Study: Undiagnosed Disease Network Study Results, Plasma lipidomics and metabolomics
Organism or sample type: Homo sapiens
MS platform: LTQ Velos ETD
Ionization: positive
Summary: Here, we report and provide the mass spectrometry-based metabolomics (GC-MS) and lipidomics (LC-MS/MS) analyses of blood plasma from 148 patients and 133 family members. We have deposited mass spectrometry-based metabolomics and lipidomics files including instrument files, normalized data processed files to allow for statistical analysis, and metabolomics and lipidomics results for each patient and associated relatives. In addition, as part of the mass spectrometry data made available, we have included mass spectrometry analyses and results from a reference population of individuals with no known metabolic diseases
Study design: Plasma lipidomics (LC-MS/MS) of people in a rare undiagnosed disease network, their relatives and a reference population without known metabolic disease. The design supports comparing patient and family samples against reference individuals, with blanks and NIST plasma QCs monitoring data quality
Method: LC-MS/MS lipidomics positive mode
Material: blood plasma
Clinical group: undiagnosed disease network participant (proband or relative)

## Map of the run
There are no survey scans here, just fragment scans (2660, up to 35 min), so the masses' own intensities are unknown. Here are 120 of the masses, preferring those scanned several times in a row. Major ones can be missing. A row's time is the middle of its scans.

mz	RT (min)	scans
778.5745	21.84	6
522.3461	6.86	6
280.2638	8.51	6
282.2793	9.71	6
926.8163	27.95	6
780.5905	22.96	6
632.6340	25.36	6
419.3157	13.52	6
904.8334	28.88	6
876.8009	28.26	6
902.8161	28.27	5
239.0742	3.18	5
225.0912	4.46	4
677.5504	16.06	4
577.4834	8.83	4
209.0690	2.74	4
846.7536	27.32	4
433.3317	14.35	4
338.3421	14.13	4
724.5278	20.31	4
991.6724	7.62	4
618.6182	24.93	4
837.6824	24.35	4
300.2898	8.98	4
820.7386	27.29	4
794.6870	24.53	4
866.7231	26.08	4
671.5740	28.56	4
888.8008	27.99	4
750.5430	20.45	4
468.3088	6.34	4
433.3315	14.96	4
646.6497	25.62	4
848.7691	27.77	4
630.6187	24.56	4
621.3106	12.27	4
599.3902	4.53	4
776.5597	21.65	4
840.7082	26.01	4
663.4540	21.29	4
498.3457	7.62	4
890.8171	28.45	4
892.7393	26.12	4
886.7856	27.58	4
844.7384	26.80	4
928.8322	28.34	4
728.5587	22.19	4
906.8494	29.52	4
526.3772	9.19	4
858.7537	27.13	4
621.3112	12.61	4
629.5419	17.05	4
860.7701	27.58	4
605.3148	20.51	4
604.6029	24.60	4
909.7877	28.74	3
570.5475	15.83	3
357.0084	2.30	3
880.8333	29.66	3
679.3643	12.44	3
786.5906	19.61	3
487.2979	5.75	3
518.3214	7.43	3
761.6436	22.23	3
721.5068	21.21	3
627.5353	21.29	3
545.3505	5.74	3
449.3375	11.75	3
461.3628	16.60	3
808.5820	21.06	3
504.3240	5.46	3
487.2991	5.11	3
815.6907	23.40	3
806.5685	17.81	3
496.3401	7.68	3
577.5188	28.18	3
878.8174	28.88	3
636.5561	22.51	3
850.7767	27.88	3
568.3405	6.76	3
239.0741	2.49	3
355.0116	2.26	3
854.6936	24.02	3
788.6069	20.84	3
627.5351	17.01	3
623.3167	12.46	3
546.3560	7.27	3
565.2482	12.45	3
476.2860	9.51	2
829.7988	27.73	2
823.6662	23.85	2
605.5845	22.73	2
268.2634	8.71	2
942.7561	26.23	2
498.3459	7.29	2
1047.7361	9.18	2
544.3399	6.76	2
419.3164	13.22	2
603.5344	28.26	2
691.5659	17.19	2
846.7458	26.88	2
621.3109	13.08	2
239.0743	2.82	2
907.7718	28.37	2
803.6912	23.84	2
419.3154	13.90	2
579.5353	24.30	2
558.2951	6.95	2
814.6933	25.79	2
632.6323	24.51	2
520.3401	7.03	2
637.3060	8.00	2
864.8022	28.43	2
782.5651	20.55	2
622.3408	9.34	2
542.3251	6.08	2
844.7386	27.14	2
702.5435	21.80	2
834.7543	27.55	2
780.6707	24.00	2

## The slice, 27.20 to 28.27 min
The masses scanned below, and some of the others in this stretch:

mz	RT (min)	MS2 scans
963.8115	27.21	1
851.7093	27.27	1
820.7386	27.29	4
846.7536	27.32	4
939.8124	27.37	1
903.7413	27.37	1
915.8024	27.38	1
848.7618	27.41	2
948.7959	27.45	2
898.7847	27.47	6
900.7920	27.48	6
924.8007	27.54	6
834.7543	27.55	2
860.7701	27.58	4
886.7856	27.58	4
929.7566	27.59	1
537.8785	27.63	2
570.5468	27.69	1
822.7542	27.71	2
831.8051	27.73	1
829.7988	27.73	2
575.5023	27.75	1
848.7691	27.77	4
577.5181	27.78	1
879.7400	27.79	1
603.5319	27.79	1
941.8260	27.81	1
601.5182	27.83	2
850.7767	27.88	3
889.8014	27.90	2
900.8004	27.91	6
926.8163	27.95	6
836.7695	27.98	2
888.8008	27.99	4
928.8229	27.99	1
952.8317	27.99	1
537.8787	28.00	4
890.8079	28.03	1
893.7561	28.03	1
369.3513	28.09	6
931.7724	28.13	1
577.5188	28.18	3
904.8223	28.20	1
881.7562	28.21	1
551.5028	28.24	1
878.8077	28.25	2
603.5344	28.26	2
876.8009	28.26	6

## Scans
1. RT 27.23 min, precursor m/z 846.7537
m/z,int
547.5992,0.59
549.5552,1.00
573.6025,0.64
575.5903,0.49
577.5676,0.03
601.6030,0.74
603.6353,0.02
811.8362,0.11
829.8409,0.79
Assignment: Composition C53H100NO6+; not identified further. This scan alone may not settle the call.

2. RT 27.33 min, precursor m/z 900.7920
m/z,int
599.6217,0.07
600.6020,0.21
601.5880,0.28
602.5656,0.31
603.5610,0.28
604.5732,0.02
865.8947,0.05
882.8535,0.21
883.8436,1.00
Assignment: Tentative composition C57H104NO6+. What was isolated is the M+2 isotope of that ion.

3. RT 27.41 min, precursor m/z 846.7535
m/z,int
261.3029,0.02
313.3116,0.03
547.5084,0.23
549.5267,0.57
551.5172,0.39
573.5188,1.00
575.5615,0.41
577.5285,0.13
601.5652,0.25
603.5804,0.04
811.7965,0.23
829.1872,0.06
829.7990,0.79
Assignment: Tentative composition C53H100NO6+.

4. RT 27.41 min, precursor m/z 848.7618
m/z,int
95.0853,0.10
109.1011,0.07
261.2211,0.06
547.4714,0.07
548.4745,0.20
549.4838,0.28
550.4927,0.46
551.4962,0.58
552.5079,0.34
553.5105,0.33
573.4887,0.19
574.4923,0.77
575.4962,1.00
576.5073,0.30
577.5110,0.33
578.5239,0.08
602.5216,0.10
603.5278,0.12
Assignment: Composition C53H100NO6+; not identified further. What was isolated is the M+2 isotope of that ion.

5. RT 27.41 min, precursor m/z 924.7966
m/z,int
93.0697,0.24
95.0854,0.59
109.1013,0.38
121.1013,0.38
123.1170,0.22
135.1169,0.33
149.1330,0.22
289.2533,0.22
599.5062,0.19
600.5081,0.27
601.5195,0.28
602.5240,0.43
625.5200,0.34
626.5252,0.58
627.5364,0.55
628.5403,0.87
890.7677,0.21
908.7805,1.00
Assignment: C59H106NO6+; most likely C59H102O6 as [M+NH4]+. No structure assigned. Class: Glycerolipids.
Peak formulas, by exact mass:
- m/z 908.7805 C59H104O6+•
- m/z 627.5364 C41H71O4+
- m/z 626.5252 C41H70O4+•
- m/z 625.5200 C41H69O4+
- m/z 601.5195 C39H69O4+
- m/z 599.5062 C39H67O4+
- m/z 289.2533 C20H33O+
- m/z 149.1330 C11H17+
- m/z 135.1169 C10H15+
- m/z 123.1170 C9H15+
- m/z 121.1013 C9H13+
- m/z 109.1013 C8H13+
- m/z 95.0854 C7H11+
- m/z 93.0697 C7H9+

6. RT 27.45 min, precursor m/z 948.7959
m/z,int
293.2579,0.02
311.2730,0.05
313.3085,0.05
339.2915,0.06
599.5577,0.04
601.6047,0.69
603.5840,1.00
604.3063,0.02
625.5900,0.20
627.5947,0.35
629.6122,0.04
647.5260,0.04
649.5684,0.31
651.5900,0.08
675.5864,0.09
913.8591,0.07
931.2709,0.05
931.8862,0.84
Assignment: Composition C59H107NNaO6+; not identified further. Another ion of the same compound would help confirm this.

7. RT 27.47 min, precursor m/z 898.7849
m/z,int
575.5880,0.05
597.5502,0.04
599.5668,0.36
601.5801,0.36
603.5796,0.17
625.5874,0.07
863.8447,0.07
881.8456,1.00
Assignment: Composition C57H104NO6+; not identified further. This scan alone may not settle the call. Some main peaks are unassigned, so the spectrum may be mixed.

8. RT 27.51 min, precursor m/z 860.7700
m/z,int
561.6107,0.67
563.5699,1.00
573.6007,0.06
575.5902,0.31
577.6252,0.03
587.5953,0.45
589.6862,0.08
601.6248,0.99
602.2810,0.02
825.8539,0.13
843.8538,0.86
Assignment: Composition C54H102NO6+; not identified further. This scan alone may not settle the call.

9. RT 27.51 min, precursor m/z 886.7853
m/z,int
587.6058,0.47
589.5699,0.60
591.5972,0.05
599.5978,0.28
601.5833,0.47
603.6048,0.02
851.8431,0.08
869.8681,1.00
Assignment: Tentative composition C56H104NO6+. Some main peaks are unassigned, so the spectrum may be mixed.

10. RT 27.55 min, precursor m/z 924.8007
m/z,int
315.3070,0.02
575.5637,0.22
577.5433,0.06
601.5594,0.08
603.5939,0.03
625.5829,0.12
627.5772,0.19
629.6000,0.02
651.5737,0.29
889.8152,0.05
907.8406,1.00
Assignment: Tentative composition C59H106NO6+. Some main peaks are unassigned, so the spectrum may be mixed.

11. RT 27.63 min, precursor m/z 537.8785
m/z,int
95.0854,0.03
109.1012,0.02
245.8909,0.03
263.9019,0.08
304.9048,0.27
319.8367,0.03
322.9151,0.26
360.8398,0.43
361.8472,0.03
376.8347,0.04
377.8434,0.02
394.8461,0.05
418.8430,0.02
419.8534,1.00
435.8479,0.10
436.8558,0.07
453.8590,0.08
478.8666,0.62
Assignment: Reads as inorganic or metal-containing ion.

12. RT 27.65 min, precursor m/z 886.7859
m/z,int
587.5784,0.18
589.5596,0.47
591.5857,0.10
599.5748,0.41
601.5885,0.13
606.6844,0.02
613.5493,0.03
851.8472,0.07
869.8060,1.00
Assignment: Tentative composition C56H104NO6+.

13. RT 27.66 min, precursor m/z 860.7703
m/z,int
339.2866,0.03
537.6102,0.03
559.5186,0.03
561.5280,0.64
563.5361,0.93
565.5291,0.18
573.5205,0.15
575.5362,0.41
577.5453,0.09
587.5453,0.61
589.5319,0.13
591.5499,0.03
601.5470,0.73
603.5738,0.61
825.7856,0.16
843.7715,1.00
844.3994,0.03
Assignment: Tentative composition C54H102NO6+.

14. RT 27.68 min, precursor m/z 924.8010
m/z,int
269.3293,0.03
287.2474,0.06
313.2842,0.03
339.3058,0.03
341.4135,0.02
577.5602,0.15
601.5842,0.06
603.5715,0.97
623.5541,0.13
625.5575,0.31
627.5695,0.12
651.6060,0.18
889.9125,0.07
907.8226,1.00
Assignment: Tentative composition C59H106NO6+.
Peak formulas, by exact mass:
- m/z 651.6060 C45H79O2+
- m/z 627.5695 C42H75O3+
- m/z 625.5575 C42H73O3+
- m/z 603.5715 C40H75O3+
- m/z 577.5602 C41H71N+•

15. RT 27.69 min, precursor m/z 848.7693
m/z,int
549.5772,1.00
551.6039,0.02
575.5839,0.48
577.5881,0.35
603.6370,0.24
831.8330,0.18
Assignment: Composition C53H102NO6+; not identified further. This scan alone may not settle the call.

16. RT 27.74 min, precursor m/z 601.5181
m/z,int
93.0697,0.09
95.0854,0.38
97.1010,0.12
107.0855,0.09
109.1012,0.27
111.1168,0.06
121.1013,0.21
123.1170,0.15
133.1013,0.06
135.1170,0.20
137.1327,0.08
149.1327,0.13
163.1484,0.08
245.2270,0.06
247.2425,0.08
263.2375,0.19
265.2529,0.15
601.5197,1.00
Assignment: C39H69O4+; most likely C39H70O5 as [M+H-H2O]+. No structure assigned.
Peak formulas, by exact mass:
- m/z 601.5197 C39H69O4+ (precursor)
- m/z 265.2529 C18H33O+
- m/z 263.2375 C18H31O+
- m/z 247.2425 C18H31+
- m/z 245.2270 C18H29+
- m/z 163.1484 C12H19+
- m/z 149.1327 C11H17+
- m/z 137.1327 C10H17+
- m/z 135.1170 C10H15+
- m/z 133.1013 C10H13+
- m/z 123.1170 C9H15+
- m/z 121.1013 C9H13+
- m/z 111.1168 C8H15+
- m/z 109.1012 C8H13+
- m/z 107.0855 C8H11+
- m/z 97.1010 C7H13+
- m/z 95.0854 C7H11+
- m/z 93.0697 C7H9+

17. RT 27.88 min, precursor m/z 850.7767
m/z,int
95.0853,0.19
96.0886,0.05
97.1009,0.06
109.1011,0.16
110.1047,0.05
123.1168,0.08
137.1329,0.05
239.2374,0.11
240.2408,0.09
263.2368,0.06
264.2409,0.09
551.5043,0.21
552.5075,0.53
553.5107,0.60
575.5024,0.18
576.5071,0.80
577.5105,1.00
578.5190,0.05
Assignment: Composition C53H102NO6+; not identified further. What was isolated is the M+2 isotope of that ion.

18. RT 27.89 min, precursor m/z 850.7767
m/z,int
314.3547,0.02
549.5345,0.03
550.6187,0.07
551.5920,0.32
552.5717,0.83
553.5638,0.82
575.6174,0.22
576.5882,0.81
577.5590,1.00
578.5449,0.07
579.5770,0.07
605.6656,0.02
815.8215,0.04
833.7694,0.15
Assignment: Tentative composition C53H102NO6+. What was isolated is the M+2 isotope of that ion.

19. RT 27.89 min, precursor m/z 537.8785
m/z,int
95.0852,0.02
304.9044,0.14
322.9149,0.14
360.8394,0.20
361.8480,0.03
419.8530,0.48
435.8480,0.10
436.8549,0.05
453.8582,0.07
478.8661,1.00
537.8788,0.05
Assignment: Reads as inorganic or metal-containing ion.

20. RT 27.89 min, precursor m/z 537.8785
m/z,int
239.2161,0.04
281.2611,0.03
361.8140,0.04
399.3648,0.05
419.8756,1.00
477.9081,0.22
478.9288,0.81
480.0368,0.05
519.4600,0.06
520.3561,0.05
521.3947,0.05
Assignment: Reads as inorganic or metal-containing ion. This scan alone may not settle the call.

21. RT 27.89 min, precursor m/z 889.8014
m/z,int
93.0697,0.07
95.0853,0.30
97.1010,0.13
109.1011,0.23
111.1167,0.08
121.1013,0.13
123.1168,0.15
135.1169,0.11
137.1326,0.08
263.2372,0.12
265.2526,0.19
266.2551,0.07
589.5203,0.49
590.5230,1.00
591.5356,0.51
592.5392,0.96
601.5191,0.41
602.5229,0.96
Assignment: Tentative composition C56H106NO6+. What was isolated is the M+1 isotope of that ion.

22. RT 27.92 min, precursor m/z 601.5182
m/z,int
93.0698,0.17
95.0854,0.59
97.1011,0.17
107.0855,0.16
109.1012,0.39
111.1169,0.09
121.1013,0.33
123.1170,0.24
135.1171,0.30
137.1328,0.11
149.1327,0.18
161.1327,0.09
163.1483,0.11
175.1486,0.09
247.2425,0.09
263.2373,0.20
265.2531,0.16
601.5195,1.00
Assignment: C39H69O4+; most likely C39H70O5 as [M+H-H2O]+. No structure assigned.
Peak formulas, by exact mass:
- m/z 601.5195 C39H69O4+ (precursor)
- m/z 265.2531 C18H33O+
- m/z 263.2373 C18H31O+
- m/z 247.2425 C18H31+
- m/z 175.1486 C13H19+
- m/z 163.1483 C12H19+
- m/z 161.1327 C12H17+
- m/z 149.1327 C11H17+
- m/z 137.1328 C10H17+
- m/z 135.1171 C10H15+
- m/z 123.1170 C9H15+
- m/z 121.1013 C9H13+
- m/z 111.1169 C8H15+
- m/z 109.1012 C8H13+
- m/z 107.0855 C8H11+
- m/z 97.1011 C7H13+
- m/z 95.0854 C7H11+
- m/z 93.0698 C7H9+

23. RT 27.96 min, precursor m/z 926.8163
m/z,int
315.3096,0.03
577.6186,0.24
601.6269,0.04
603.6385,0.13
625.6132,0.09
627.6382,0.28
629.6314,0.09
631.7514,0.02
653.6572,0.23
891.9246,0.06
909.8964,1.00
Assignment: Tentative composition C59H108NO6+. Some main peaks are unassigned, so the spectrum may be mixed.

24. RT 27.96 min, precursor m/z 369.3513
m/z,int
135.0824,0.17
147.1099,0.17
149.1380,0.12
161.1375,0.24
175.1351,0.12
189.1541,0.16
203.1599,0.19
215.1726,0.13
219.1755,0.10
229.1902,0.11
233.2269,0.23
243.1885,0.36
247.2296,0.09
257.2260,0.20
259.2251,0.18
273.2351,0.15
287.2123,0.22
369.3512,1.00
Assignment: Tentative composition C27H45+. This scan alone may not settle the call. Some main peaks are unassigned, so the spectrum may be mixed.

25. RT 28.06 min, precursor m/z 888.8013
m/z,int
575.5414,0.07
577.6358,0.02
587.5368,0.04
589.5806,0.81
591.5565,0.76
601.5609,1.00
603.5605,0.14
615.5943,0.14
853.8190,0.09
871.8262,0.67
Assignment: Tentative composition C56H106NO6+.

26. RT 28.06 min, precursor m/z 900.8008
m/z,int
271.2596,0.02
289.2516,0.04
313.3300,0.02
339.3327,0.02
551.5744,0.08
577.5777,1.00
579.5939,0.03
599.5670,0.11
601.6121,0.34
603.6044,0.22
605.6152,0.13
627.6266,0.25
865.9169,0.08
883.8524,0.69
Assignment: Tentative composition C57H106NO6+.

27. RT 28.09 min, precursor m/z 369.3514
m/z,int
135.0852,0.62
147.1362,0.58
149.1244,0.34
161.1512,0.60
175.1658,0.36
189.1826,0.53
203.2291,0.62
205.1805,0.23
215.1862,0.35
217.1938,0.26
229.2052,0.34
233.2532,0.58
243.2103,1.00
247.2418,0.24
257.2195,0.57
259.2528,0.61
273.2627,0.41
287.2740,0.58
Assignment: Tentative composition C27H45+. Some main peaks are unassigned, so the spectrum may be mixed.

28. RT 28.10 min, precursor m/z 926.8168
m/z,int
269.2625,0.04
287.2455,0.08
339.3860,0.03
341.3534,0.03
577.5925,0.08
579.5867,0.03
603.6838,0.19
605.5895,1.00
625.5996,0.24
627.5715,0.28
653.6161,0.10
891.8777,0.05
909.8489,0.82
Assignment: Composition C59H108NO6+; not identified further. Class: Glycerolipids. This scan alone may not settle the call.
Peak formulas, by exact mass:
- m/z 627.5715 C42H75O3+
- m/z 577.5925 C39H77O2+

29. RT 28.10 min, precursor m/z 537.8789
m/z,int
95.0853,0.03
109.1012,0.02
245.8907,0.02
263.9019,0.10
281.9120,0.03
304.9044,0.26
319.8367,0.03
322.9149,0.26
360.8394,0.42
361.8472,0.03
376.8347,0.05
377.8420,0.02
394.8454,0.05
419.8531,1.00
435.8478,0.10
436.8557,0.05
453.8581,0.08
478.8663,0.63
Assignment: Reads as inorganic or metal-containing ion.

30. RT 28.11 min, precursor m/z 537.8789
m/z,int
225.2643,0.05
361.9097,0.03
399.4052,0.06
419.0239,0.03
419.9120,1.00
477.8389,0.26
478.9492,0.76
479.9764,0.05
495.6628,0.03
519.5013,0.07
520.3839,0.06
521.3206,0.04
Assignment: Reads as inorganic or metal-containing ion.

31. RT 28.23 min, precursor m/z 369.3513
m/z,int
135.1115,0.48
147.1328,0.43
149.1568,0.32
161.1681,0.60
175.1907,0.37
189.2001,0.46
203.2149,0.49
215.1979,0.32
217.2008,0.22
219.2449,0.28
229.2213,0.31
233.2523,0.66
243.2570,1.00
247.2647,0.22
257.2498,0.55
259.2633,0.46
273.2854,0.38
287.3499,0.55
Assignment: Composition C27H45+; not identified further. This scan alone may not settle the call. Some main peaks are unassigned, so the spectrum may be mixed.

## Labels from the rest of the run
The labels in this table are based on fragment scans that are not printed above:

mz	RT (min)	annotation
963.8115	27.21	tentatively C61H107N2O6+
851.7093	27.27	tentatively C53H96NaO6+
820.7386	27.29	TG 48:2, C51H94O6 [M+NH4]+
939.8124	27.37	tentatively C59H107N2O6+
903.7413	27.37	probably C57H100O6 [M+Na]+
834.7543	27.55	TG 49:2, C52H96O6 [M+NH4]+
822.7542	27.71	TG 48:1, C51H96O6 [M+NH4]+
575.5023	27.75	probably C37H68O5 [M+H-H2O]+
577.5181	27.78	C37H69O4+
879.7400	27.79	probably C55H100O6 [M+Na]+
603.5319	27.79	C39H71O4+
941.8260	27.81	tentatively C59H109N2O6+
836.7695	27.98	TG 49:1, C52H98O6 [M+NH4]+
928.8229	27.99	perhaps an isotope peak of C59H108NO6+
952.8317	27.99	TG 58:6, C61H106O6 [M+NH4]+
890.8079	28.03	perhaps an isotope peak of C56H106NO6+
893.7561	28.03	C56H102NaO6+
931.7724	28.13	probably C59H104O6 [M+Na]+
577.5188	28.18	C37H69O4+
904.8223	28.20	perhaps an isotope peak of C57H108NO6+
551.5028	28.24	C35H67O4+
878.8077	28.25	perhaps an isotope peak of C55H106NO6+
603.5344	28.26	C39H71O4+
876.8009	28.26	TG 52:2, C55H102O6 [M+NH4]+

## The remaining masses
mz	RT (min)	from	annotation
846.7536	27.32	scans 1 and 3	probably C53H100NO6+
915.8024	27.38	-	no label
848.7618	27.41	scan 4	perhaps an isotope peak of C53H100NO6+
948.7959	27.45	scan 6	probably C59H107NNaO6+
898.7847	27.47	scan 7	probably C57H104NO6+ (the spectrum may be mixed)
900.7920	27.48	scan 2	perhaps an isotope peak of C57H104NO6+
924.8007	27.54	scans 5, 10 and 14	probably C59H102O6 [M+NH4]+
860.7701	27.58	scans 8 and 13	probably C54H102NO6+
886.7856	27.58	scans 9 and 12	tentatively C56H104NO6+ (the spectrum may be mixed)
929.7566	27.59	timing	probably [M+Na]+ of the molecule that gives 924.8007 (C59H102O6)
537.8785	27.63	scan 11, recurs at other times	probably an inorganic or metal-containing ion (perhaps background, or a peak's tail)
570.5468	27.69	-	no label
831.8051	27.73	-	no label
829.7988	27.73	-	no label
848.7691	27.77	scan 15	probably C53H102NO6+
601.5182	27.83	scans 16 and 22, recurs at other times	probably C39H70O5 [M+H-H2O]+ (perhaps background, or a peak's tail)
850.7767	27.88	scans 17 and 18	perhaps an isotope peak of C53H102NO6+
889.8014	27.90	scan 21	perhaps an isotope peak of C56H106NO6+
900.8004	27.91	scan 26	tentatively C57H106NO6+
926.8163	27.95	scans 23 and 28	tentatively C59H108NO6+ (the spectrum may be mixed)
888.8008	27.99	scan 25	tentatively C56H106NO6+
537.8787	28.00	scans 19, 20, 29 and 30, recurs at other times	probably an inorganic or metal-containing ion (perhaps background, or a peak's tail)
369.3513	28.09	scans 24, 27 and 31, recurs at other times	tentatively C27H45+ (the spectrum may be mixed) (perhaps background, or a peak's tail)
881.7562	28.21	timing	probably [M+Na]+ of the molecule that gives 876.8009 (TG 52:2)

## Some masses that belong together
- At 27.54 min, 2 masses probably come from one molecule, C59H102O6: 924.8007 [M+NH4]+ and 929.7566 [M+Na]+.
- At 28.26 min, 2 masses probably come from one molecule, TG 52:2 (C55H102O6): 876.8009 [M+NH4]+ and 881.7562 [M+Na]+.